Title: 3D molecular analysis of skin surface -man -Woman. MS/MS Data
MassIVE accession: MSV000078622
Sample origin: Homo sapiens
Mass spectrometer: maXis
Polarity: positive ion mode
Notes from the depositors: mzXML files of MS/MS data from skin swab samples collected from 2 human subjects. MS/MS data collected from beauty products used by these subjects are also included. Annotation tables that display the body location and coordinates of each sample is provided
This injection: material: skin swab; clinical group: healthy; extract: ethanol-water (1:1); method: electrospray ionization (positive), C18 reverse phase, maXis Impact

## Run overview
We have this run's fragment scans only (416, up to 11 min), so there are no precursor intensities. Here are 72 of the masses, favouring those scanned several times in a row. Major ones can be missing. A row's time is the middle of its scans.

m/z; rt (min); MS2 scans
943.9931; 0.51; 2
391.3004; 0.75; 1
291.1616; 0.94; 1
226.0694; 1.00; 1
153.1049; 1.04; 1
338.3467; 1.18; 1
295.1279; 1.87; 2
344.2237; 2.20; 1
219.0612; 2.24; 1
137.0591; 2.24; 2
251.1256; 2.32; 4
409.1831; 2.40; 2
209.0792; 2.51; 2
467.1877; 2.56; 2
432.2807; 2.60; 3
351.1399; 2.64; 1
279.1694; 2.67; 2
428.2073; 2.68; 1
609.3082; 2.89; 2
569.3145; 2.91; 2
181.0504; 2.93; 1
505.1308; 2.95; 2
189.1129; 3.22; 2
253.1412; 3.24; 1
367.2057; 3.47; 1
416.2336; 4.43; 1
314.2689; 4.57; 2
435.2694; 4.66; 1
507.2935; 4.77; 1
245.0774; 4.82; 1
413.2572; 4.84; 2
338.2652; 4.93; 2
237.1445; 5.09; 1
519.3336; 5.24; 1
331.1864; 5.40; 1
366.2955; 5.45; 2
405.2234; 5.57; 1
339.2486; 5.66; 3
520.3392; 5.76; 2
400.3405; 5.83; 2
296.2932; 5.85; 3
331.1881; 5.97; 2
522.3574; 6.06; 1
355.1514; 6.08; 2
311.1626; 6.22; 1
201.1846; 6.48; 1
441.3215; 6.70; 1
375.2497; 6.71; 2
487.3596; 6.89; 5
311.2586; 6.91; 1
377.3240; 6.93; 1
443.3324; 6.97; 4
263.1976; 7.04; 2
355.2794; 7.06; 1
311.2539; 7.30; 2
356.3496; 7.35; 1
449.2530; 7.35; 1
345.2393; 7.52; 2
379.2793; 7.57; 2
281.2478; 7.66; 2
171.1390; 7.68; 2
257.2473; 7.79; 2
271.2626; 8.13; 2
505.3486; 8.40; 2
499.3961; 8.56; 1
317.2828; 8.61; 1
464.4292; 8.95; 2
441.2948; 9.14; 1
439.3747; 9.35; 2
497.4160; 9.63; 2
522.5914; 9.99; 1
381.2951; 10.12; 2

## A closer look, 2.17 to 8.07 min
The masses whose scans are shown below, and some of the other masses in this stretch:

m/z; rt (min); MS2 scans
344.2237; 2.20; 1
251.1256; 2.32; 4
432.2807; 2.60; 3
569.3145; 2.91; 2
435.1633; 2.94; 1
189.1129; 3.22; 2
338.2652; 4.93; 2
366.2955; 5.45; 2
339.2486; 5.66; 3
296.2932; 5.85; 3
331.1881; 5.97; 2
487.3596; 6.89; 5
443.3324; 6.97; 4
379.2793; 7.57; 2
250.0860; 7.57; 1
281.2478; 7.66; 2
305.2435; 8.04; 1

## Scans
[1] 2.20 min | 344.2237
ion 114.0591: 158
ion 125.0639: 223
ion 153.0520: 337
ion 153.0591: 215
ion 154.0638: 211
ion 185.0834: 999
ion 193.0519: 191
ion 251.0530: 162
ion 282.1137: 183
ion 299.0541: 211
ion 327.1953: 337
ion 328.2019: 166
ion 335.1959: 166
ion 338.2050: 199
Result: Tentative composition C21H30NO3+. Some main peaks are unassigned, so the spectrum may be mixed.

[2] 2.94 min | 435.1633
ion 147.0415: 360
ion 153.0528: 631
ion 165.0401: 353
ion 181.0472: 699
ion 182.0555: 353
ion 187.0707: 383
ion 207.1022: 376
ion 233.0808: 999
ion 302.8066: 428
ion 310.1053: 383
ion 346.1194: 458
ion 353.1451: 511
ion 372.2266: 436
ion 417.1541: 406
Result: Tentative composition C22H27O9+. Some main peaks are unassigned, so the spectrum may be mixed.

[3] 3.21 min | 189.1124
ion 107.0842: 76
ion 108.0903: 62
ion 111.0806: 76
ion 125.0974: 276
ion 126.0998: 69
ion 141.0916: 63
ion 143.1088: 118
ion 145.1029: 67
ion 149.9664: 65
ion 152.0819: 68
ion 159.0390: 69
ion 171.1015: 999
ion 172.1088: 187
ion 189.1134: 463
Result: Composition C9H17O4+; not identified further.
Ranked candidates for C9H16O4 [M+H]+:
- Azelaic acid, O=C(O)CCCCCCCC(=O)O 32%
- other 68%
Annotated peaks:
- 189.1134 C9H17O4+ (precursor)
- 171.1015 C9H15O3+ loss of H2O
- 141.0916 C8H13O2+ loss of CH4O2
- 125.0974 C8H13O+ loss of CH2O2 + H2O
- 111.0806 C7H11O+ loss of C2H6O3
- 107.0842 C8H11+

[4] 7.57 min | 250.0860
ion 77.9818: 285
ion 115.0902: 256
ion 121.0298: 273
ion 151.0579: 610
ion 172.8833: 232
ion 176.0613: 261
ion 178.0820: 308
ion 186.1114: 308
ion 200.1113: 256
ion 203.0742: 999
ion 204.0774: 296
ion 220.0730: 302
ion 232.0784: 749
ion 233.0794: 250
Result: Tentative composition C16H12NO2+. Some main peaks are unassigned, so the spectrum may be mixed.

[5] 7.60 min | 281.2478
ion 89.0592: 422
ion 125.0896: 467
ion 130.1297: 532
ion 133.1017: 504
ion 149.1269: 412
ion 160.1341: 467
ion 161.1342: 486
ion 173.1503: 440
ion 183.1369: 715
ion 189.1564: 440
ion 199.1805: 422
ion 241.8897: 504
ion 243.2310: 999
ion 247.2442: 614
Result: Tentative composition C18H33O2+. Some main peaks are unassigned, so the spectrum may be mixed.

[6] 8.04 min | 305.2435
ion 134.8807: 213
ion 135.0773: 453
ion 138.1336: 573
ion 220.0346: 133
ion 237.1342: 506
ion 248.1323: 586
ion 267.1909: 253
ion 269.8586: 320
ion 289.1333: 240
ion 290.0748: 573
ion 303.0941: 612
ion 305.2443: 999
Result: Tentative composition C18H34NaO2+. Another ion of the same compound would help confirm this.

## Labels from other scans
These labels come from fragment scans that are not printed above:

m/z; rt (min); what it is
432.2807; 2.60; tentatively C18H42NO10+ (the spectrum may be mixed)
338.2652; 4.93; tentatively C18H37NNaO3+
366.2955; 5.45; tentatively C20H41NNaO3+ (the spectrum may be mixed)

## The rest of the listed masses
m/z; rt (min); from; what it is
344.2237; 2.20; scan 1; tentatively C21H30NO3+ (the spectrum may be mixed)
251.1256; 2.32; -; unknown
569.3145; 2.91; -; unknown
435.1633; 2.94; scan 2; tentatively C22H27O9+ (the spectrum may be mixed)
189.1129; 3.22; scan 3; C9H17O4+
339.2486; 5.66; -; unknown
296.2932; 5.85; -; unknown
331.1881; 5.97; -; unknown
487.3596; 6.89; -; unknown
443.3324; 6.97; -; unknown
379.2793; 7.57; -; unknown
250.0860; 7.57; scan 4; tentatively C16H12NO2+ (the spectrum may be mixed)
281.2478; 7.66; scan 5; tentatively C18H33O2+ (the spectrum may be mixed)
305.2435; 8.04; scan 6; tentatively C18H34NaO2+